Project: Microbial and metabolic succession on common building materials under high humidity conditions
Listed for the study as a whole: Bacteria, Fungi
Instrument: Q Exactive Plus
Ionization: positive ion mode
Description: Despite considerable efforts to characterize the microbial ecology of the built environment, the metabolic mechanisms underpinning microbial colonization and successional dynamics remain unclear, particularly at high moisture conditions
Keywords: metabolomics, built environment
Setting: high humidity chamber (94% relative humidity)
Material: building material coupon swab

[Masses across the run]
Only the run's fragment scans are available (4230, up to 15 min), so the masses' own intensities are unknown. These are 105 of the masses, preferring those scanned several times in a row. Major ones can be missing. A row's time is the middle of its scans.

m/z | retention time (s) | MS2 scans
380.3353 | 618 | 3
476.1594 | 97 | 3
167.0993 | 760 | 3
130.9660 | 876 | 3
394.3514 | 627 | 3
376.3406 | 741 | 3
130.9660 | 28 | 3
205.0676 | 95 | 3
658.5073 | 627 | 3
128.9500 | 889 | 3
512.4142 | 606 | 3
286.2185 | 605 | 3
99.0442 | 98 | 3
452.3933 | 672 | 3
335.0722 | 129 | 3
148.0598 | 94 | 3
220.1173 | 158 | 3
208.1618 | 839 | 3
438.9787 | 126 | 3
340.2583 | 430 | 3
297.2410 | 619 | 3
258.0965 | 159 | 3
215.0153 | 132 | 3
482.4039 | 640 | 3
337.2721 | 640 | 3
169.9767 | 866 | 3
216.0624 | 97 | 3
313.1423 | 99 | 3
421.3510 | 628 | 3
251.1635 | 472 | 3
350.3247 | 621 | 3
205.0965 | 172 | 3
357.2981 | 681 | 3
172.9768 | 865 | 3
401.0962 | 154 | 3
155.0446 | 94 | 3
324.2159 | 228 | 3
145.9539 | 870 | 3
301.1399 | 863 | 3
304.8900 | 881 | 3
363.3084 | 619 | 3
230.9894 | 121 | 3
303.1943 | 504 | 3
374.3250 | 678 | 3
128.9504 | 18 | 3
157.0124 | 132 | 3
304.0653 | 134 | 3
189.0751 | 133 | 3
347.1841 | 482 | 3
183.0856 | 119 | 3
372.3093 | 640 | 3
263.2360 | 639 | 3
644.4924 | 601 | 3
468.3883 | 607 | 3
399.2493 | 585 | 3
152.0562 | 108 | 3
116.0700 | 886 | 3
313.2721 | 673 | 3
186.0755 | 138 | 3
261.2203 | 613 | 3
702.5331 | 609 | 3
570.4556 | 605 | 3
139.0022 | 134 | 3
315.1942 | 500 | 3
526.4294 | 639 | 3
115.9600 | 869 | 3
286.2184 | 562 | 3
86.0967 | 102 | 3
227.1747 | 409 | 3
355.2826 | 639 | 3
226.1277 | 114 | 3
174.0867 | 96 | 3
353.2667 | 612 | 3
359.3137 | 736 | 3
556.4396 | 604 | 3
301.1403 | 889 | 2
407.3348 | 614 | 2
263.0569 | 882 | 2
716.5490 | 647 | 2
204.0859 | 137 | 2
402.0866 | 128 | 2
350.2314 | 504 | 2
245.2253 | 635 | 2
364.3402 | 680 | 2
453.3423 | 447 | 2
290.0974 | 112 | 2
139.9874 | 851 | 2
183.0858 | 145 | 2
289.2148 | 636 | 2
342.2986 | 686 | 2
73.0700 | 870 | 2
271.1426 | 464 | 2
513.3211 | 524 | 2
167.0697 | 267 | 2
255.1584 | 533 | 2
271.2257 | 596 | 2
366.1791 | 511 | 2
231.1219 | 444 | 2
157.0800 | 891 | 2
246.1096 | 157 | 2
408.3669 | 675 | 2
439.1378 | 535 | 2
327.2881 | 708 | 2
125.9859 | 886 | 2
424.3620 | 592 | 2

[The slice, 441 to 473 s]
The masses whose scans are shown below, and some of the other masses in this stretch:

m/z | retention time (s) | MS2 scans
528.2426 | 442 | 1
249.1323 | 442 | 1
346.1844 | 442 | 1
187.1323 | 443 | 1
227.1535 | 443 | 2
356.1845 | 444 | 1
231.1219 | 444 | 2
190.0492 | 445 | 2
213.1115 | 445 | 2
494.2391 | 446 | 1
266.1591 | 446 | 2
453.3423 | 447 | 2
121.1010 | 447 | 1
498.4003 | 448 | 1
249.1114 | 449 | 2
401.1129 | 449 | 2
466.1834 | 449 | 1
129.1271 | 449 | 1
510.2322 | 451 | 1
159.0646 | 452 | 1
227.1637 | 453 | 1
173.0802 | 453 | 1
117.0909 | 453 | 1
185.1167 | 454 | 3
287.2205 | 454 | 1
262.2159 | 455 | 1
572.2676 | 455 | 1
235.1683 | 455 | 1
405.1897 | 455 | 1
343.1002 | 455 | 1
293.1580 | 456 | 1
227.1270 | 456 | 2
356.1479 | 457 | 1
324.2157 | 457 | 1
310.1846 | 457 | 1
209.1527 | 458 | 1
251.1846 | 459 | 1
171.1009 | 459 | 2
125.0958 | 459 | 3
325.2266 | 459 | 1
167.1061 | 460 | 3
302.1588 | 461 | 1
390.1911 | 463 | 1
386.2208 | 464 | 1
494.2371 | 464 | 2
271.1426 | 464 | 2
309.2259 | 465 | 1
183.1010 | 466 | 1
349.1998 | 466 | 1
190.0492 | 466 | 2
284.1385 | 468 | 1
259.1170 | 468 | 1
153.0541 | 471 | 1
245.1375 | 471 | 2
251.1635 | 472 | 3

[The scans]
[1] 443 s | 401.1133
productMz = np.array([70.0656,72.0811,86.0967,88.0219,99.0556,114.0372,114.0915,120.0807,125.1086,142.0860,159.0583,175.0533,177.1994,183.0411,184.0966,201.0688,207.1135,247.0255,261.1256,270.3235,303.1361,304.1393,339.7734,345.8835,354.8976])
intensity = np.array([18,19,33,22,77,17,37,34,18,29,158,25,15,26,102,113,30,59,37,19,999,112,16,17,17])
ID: [M+H]+ of C13H25N2O8PS; best candidate, uncertain: S-acetylphosphopantotheine, CC(=O)SCCNC(=O)CCNC(=O)C(O)C(C)(C)COP(=O)(O)O. Likely class: Carboxylic acids and derivatives.
Peak assignments: 303.1361 C13H23N2O4S+; 201.0688 C8H13N2O2S+; 184.0966 C9H14NO3+; 159.0583 C6H11N2OS+; 99.0556 C4H7N2O+
Structure candidates for C13H25N2O8PS [M+H]+, most likely first: S-acetylphosphopantotheine, CC(=O)SCCNC(=O)CCNC(=O)C(O)C(C)(C)COP(=O)(O)O (0.67); not listed (0.33)

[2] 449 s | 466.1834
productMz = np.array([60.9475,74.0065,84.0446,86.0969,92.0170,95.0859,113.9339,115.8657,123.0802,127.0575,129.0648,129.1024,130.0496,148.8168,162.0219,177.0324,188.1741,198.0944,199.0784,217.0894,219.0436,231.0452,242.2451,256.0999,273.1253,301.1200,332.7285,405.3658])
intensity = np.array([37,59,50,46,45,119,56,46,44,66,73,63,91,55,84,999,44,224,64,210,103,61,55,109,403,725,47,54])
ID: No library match. No confident formula. Low-mass fragments fit 130.0496 C5H8NO3+, 129.1024 C6H13N2O+, 95.0859 C7H11+, 84.0446 C4H6NO+.

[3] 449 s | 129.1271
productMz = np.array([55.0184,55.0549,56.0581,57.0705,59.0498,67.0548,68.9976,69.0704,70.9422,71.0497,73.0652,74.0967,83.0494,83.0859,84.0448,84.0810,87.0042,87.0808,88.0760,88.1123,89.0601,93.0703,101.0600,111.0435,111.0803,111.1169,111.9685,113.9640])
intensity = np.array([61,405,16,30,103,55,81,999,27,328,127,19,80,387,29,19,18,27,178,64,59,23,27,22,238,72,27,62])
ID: C8H17O+; most likely C8H16O as [M+H]+. No structure assigned.
Peak assignments: 111.1169 C8H15+; 83.0859 C6H11+; 73.0652 C4H9O+; 71.0497 C4H7O+; 69.0704 C5H9+; 67.0548 C5H7+; 59.0498 C3H7O+; 55.0549 C4H7+
Structure candidates for C8H16O [M+H]+, most likely first: 1-Octen-3-ol, C=CC(O)CCCCC (0.10); 3,4-dimethylhexanal, CCC(C)C(C)CC=O (0.03); not listed (0.87)

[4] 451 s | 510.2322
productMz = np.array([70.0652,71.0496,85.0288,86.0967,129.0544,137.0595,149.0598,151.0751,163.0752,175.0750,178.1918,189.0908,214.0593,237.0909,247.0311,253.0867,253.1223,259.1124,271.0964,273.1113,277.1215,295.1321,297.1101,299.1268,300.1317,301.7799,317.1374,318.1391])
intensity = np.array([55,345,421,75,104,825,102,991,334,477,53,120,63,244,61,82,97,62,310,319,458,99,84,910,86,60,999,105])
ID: Ion formula C25H36NO10+; adduct and structure open. Likely class: 2-arylbenzofuran flavonoids.
Peak assignments: 317.1374 C18H21O5+; 299.1268 C18H19O4+; 277.1215 C19H17O2+; 273.1113 C16H17O4+; 271.0964 C16H15O4+; 259.1124 C19H15O+; 253.1223 C17H17O2+; 253.0867 C16H13O3+; 237.0909 C16H13O2+; 189.0908 C12H13O2+; 175.0750 C11H11O2+; 163.0752 C10H11O2+; 151.0751 C9H11O2+; 149.0598 C9H9O2+; 137.0595 C8H9O2+; 129.0544 C6H9O3+; 85.0288 C4H5O2+; 71.0496 C4H7O+

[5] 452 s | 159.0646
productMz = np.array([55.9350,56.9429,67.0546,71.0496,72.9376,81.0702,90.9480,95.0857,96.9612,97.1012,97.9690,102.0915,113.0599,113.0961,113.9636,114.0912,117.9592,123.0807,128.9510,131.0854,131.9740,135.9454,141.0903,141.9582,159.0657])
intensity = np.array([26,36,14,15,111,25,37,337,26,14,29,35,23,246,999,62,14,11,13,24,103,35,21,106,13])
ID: Likely inorganic or metal-containing ion. This scan alone may not settle the call.

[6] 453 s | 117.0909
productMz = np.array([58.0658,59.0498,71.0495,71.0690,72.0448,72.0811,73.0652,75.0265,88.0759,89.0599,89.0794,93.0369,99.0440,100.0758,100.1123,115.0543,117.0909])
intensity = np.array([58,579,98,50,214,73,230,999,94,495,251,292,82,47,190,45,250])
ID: Ion formula C6H13O2+; adduct and structure open. Much of the strong signal is not assigned to this ion.

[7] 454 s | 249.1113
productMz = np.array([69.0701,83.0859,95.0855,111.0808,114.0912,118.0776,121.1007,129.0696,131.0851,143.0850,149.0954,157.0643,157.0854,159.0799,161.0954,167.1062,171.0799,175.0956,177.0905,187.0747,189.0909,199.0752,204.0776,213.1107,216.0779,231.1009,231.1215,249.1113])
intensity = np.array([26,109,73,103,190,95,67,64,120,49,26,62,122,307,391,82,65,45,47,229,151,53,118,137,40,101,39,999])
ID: Ion formula C14H17O4+; adduct and structure open.
Peak assignments: 249.1113 C14H17O4+ precursor; 231.1009 C14H15O3+; 216.0779 C13H12O3+•; 204.0776 C12H12O3+•; 199.0752 C13H11O2+; 189.0909 C12H13O2+; 187.0747 C12H11O2+; 177.0905 C11H13O2+; 171.0799 C12H11O+; 167.1062 C10H15O2+; 161.0954 C11H13O+; 159.0799 C11H11O+; 157.0854 C8H13O3+; 157.0643 C11H9O+; 149.0954 C10H13O+; 143.0850 C11H11+; 131.0851 C10H11+; 129.0696 C10H9+; 121.1007 C9H13+; 118.0776 C9H10+•; 111.0808 C7H11O+; 95.0855 C7H11+; 83.0859 C6H11+; 69.0701 C5H9+

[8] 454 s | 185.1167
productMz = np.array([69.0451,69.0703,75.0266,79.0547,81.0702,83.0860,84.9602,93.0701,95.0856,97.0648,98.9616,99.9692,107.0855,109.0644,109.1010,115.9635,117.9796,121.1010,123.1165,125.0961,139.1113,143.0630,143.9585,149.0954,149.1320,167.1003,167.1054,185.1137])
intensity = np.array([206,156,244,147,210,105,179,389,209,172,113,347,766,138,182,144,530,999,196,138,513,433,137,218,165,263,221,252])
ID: C10H17O3+; most likely C10H16O3 as [M+H]+. No structure assigned.
Peak assignments: 149.0954 C10H13O+; 139.1113 C9H15O+; 125.0961 C8H13O+; 123.1165 C9H15+; 121.1010 C9H13+; 109.1010 C8H13+; 109.0644 C7H9O+; 107.0855 C8H11+; 97.0648 C6H9O+; 95.0856 C7H11+; 93.0701 C7H9+; 83.0860 C6H11+; 81.0702 C6H9+; 79.0547 C6H7+; 69.0703 C5H9+

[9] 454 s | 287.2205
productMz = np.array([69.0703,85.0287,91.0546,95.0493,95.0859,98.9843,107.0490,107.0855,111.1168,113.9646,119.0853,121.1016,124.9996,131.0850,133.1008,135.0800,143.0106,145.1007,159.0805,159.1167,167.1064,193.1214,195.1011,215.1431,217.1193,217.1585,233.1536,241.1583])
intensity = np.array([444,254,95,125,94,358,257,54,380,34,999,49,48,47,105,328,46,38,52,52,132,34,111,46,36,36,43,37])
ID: C16H31O4+; most likely C16H30O4 as [M+H]+. No structure assigned.
Peak assignments: 135.0800 C9H11O+; 133.1008 C10H13+; 131.0850 C10H11+; 121.1016 C9H13+; 119.0853 C9H11+; 111.1168 C8H15+; 107.0855 C8H11+; 107.0490 C7H7O+; 95.0859 C7H11+; 95.0493 C6H7O+; 91.0546 C7H7+; 85.0287 C4H5O2+; 69.0703 C5H9+

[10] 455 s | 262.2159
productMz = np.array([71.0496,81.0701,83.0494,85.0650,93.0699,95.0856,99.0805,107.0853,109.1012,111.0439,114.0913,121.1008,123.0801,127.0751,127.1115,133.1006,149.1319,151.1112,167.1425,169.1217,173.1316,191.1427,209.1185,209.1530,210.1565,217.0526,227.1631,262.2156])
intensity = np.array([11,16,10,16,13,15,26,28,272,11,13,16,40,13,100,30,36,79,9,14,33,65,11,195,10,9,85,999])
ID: Ion formula C17H28NO+; adduct and structure open.
Peak assignments: 262.2156 C17H28NO+ precursor; 191.1427 C13H19O+; 173.1316 C13H17+; 151.1112 C10H15O+; 149.1319 C11H17+; 133.1006 C10H13+; 127.1115 C8H15O+; 123.0801 C8H11O+; 121.1008 C9H13+; 114.0913 C6H12NO+; 109.1012 C8H13+; 107.0853 C8H11+; 99.0805 C6H11O+; 95.0856 C7H11+; 93.0699 C7H9+; 85.0650 C5H9O+; 81.0701 C6H9+

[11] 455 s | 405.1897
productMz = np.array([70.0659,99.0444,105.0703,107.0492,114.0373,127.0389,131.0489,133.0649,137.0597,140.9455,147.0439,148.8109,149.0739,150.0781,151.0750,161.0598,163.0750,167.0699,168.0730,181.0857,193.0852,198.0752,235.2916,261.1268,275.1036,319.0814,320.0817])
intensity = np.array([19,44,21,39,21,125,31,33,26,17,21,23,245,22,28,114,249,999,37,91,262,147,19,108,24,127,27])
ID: Ion formula C22H29O7+; adduct and structure open.
Peak assignments: 319.0814 C16H15O7+; 261.1268 C19H17O+; 193.0852 C11H13O3+; 181.0857 C10H13O3+; 167.0699 C9H11O3+; 163.0750 C10H11O2+; 161.0598 C10H9O2+; 127.0389 C6H7O3+; 99.0444 C5H7O2+
Structure candidates, most likely first: COc1cc(CCC(=O)CC(O)CCc2cc(OC)c(O)c(OC)c2)ccc1O as [M+H]+ (0.09); 5,5'-Dimethoxysecoisolariciresinol, COc1cc(CC(CO)C(CO)Cc2cc(OC)c(O)c(OC)c2)cc(OC)c1O as [M+H-H2O]+ (0.04); COc1cc(CC(O)C(O)CC(O)CCc2cc(OC)c(O)c(OC)c2)ccc1O as [M+H-H2O]+ (0.04); not listed (0.83)

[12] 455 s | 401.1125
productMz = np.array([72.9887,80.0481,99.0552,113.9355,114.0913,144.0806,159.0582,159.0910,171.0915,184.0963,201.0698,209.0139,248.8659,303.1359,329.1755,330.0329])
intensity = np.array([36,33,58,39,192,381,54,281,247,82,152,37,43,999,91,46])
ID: [M+H]+ of C13H25N2O8PS; best candidate, uncertain: S-acetylphosphopantotheine, CC(=O)SCCNC(=O)CCNC(=O)C(O)C(C)(C)COP(=O)(O)O.
Peak assignments: 303.1359 C13H23N2O4S+; 184.0963 C9H14NO3+; 171.0915 C11H11N2+; 159.0910 C10H11N2+; 159.0582 C6H11N2OS+; 144.0806 C10H10N+; 114.0913 C6H12NO+; 99.0552 C4H7N2O+
Structure candidates for C13H25N2O8PS [M+H]+, most likely first: S-acetylphosphopantotheine, CC(=O)SCCNC(=O)CCNC(=O)C(O)C(C)(C)COP(=O)(O)O (0.59); not listed (0.41)

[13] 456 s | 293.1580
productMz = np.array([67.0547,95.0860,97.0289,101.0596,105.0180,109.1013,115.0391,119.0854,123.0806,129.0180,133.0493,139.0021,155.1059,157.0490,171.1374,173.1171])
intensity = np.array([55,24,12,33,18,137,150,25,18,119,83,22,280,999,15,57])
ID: Best ion formula, uncertain: C13H25O7+. Another ion of the same compound would help confirm this.
Peak assignments: 173.1171 C9H17O3+; 157.0490 C7H9O4+; 155.1059 C9H15O2+; 133.0493 C5H9O4+; 129.0180 C5H5O4+; 115.0391 C5H7O3+; 109.1013 C8H13+; 67.0547 C5H7+

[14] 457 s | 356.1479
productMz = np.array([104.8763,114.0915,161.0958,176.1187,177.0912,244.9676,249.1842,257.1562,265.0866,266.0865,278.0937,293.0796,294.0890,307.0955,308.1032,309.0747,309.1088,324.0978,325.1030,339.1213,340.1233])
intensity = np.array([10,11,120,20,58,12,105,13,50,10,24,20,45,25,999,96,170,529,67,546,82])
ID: Ion formula C20H22NO5+; adduct and structure open.
Peak assignments: 339.1213 C20H19O5+; 324.0978 C19H16O5+•; 308.1032 C19H16O4+•; 265.0866 C17H13O3+; 177.0912 C11H13O2+; 161.0958 C11H13O+

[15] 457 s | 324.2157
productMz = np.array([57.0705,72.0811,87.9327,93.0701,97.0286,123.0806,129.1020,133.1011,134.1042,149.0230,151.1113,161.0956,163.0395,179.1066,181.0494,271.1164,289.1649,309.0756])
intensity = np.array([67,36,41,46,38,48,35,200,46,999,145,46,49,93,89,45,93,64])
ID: Ion formula C18H30NO4+; adduct and structure open.
Peak assignments: 181.0494 C9H9O4+; 179.1066 C11H15O2+; 163.0395 C9H7O3+; 161.0956 C11H13O+; 151.1113 C10H15O+; 149.0230 C8H5O3+; 133.1011 C10H13+; 123.0806 C8H11O+; 93.0701 C7H9+; 57.0705 C4H9+

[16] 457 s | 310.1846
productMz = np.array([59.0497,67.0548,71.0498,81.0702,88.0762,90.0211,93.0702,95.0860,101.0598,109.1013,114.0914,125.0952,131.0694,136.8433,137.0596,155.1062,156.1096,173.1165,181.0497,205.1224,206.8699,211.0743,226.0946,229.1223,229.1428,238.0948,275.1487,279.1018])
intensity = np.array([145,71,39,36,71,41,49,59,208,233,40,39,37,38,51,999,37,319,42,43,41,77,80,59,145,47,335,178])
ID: A weak lead: MG 10:1;O3, C13H24O7, [M+NH4]+.
Peak assignments: 275.1487 C13H23O6+; 229.1428 C12H21O4+; 173.1165 C9H17O3+; 155.1062 C9H15O2+; 137.0596 C8H9O2+; 109.1013 C8H13+; 101.0598 C5H9O2+; 95.0860 C7H11+; 93.0702 C7H9+; 67.0548 C5H7+; 59.0497 C3H7O+

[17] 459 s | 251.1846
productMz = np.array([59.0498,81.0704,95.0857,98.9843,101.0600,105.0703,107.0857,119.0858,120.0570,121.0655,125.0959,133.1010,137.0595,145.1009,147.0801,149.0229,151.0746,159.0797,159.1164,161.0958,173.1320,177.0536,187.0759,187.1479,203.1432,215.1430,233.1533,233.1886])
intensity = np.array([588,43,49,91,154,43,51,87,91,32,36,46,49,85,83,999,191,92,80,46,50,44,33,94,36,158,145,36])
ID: Best ion formula, uncertain: C12H27O5+. This scan alone may not settle the call. Much of the strong signal is not assigned to this ion.

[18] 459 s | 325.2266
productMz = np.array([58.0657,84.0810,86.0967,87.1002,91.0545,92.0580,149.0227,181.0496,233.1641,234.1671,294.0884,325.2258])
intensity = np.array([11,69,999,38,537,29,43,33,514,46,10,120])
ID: [M]+ of Denatonium (C21H29N2O); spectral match. c1ccc(C)c(NC(=O)C[N+](CC)(CC)Cc2ccccc2)c1C. Compound class: Organic acids and derivatives > Carboxylic acids and derivatives.
Peak assignments: 325.2258 C21H29N2O+ precursor; 233.1641 C14H21N2O+; 91.0545 C7H7+ benzyl/tropylium; 86.0967 C5H12N+; 84.0810 C5H10N+; 58.0657 C3H8N+

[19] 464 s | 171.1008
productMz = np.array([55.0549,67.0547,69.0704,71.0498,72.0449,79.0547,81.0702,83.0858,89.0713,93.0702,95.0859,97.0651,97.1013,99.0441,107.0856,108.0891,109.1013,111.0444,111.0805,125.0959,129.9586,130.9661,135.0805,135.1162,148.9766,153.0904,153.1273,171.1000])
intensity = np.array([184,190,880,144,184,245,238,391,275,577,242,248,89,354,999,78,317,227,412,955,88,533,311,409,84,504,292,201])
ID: Ion formula C9H15O3+; adduct and structure open.
Peak assignments: 171.1000 C9H15O3+ precursor; 153.0904 C9H13O2+; 135.0805 C9H11O+; 125.0959 C8H13O+; 111.0805 C7H11O+; 111.0444 C6H7O2+; 109.1013 C8H13+; 107.0856 C8H11+; 99.0441 C5H7O2+; 97.1013 C7H13+; 97.0651 C6H9O+; 95.0859 C7H11+; 93.0702 C7H9+; 83.0858 C6H11+; 81.0702 C6H9+; 79.0547 C6H7+; 71.0498 C4H7O+; 69.0704 C5H9+; 67.0547 C5H7+; 55.0549 C4H7+

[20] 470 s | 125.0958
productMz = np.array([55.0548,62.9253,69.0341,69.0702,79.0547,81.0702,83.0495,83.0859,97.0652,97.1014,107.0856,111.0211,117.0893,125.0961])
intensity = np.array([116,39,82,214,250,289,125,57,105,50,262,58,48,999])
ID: Ion formula C8H13O+; adduct and structure open.
Peak assignments: 125.0961 C8H13O+ precursor; 107.0856 C8H11+; 97.1014 C7H13+; 97.0652 C6H9O+; 83.0859 C6H11+; 83.0495 C5H7O+; 81.0702 C6H9+; 79.0547 C6H7+; 69.0702 C5H9+; 69.0341 C4H5O+; 55.0548 C4H7+

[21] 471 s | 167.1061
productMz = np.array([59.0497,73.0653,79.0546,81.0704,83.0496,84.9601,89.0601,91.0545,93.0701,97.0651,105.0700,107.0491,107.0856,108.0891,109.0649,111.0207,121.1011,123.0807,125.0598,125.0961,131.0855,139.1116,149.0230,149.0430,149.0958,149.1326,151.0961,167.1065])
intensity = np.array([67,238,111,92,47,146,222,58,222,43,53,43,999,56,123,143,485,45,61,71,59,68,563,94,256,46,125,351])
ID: Ion formula C10H15O2+; adduct and structure open.
Peak assignments: 167.1065 C10H15O2+ precursor; 149.0958 C10H13O+; 139.1116 C9H15O+; 131.0855 C10H11+; 125.0961 C8H13O+; 125.0598 C7H9O2+; 123.0807 C8H11O+; 121.1011 C9H13+; 109.0649 C7H9O+; 107.0856 C8H11+; 107.0491 C7H7O+; 105.0700 C8H9+; 97.0651 C6H9O+; 93.0701 C7H9+; 91.0545 C7H7+; 83.0496 C5H7O+; 81.0704 C6H9+; 79.0546 C6H7+; 73.0653 C4H9O+; 59.0497 C3H7O+

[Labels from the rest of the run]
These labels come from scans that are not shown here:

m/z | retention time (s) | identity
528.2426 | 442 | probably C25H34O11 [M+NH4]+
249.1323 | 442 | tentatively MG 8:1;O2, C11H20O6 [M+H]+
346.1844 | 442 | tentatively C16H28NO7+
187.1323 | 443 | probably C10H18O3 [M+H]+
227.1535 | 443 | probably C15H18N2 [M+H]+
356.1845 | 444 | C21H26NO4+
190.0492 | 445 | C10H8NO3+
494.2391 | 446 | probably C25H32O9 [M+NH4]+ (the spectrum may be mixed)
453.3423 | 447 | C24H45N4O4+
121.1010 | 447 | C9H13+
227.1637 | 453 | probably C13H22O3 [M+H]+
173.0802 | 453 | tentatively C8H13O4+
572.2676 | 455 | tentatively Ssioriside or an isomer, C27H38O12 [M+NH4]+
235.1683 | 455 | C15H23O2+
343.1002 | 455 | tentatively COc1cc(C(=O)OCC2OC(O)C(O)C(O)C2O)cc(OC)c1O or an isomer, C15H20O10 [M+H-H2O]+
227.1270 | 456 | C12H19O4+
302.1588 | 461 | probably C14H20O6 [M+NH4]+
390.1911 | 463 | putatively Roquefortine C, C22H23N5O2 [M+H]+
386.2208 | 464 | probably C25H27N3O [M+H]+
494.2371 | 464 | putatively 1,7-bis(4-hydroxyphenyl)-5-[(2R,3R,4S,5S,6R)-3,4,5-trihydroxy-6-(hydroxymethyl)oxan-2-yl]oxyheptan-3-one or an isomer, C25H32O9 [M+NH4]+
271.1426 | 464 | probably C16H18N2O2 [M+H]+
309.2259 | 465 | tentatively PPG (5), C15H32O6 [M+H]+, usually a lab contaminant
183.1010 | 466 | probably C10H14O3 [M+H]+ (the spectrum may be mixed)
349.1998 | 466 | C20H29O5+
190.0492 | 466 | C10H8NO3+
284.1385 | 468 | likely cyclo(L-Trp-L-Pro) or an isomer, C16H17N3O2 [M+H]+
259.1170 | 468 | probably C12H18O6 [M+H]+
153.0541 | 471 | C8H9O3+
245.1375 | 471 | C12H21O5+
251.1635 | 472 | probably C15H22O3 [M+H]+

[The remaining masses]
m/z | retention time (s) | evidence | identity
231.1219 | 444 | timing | probably [M+H-H2O]+ of the molecule that gives 249.1323 (tentatively MG 8:1;O2)
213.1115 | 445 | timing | probably [M+H-2H2O]+ of the molecule that gives 249.1323 (tentatively MG 8:1;O2)
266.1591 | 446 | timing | probably [M+NH4]+ of the molecule that gives 249.1323 (tentatively MG 8:1;O2)
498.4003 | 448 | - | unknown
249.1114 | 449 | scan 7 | C14H17O4+
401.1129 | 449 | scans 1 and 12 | tentatively S-acetylphosphopantotheine, C13H25N2O8PS [M+H]+
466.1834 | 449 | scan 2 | unknown
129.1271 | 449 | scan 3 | probably C8H16O [M+H]+
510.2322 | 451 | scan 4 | C25H36NO10+
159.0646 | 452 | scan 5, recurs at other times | probably an inorganic or metal-containing ion (perhaps background, or a peak's tail)
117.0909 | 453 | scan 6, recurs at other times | probably C6H13O2+ (the spectrum may be mixed) (perhaps background, or a peak's tail)
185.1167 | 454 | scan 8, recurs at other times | probably C10H16O3 [M+H]+ (perhaps background, or a peak's tail)
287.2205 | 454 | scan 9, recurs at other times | probably C16H30O4 [M+H]+ (perhaps background, or a peak's tail)
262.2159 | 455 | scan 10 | C17H28NO+
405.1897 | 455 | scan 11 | C22H29O7+
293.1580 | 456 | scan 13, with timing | probably [M+H]+ of the molecule that gives 310.1846 (tentatively MG 10:1;O3)
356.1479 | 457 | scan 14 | C20H22NO5+
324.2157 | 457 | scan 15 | C18H30NO4+
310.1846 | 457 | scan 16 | tentatively MG 10:1;O3, C13H24O7 [M+NH4]+
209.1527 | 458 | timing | probably [M+H-H2O]+ of the molecule that gives 227.1637 (C13H22O3)
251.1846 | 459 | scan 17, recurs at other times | tentatively C12H27O5+ (the spectrum may be mixed) (perhaps background, or a peak's tail)
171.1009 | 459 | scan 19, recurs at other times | C9H15O3+ (perhaps background, or a peak's tail)
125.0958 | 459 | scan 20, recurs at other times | C8H13O+ (perhaps background, or a peak's tail)
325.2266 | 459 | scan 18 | putatively Denatonium, C21H29N2O [M]+, usually a lab contaminant
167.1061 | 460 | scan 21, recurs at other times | C10H15O2+ (perhaps background, or a peak's tail)

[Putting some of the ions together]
- At 442 s, 4 masses probably come from one molecule, tentatively MG 8:1;O2 (C11H20O6): 249.1323 [M+H]+, 266.1591 [M+NH4]+, 231.1219 [M+H-H2O]+ and 213.1115 [M+H-2H2O]+.
- At 453 s, 2 masses probably come from one molecule, C13H22O3: 227.1637 [M+H]+ and 209.1527 [M+H-H2O]+.
- At 457 s, 2 masses probably come from one molecule, tentatively MG 10:1;O3 (C13H24O7): 310.1846 [M+NH4]+ and 293.1580 [M+H]+.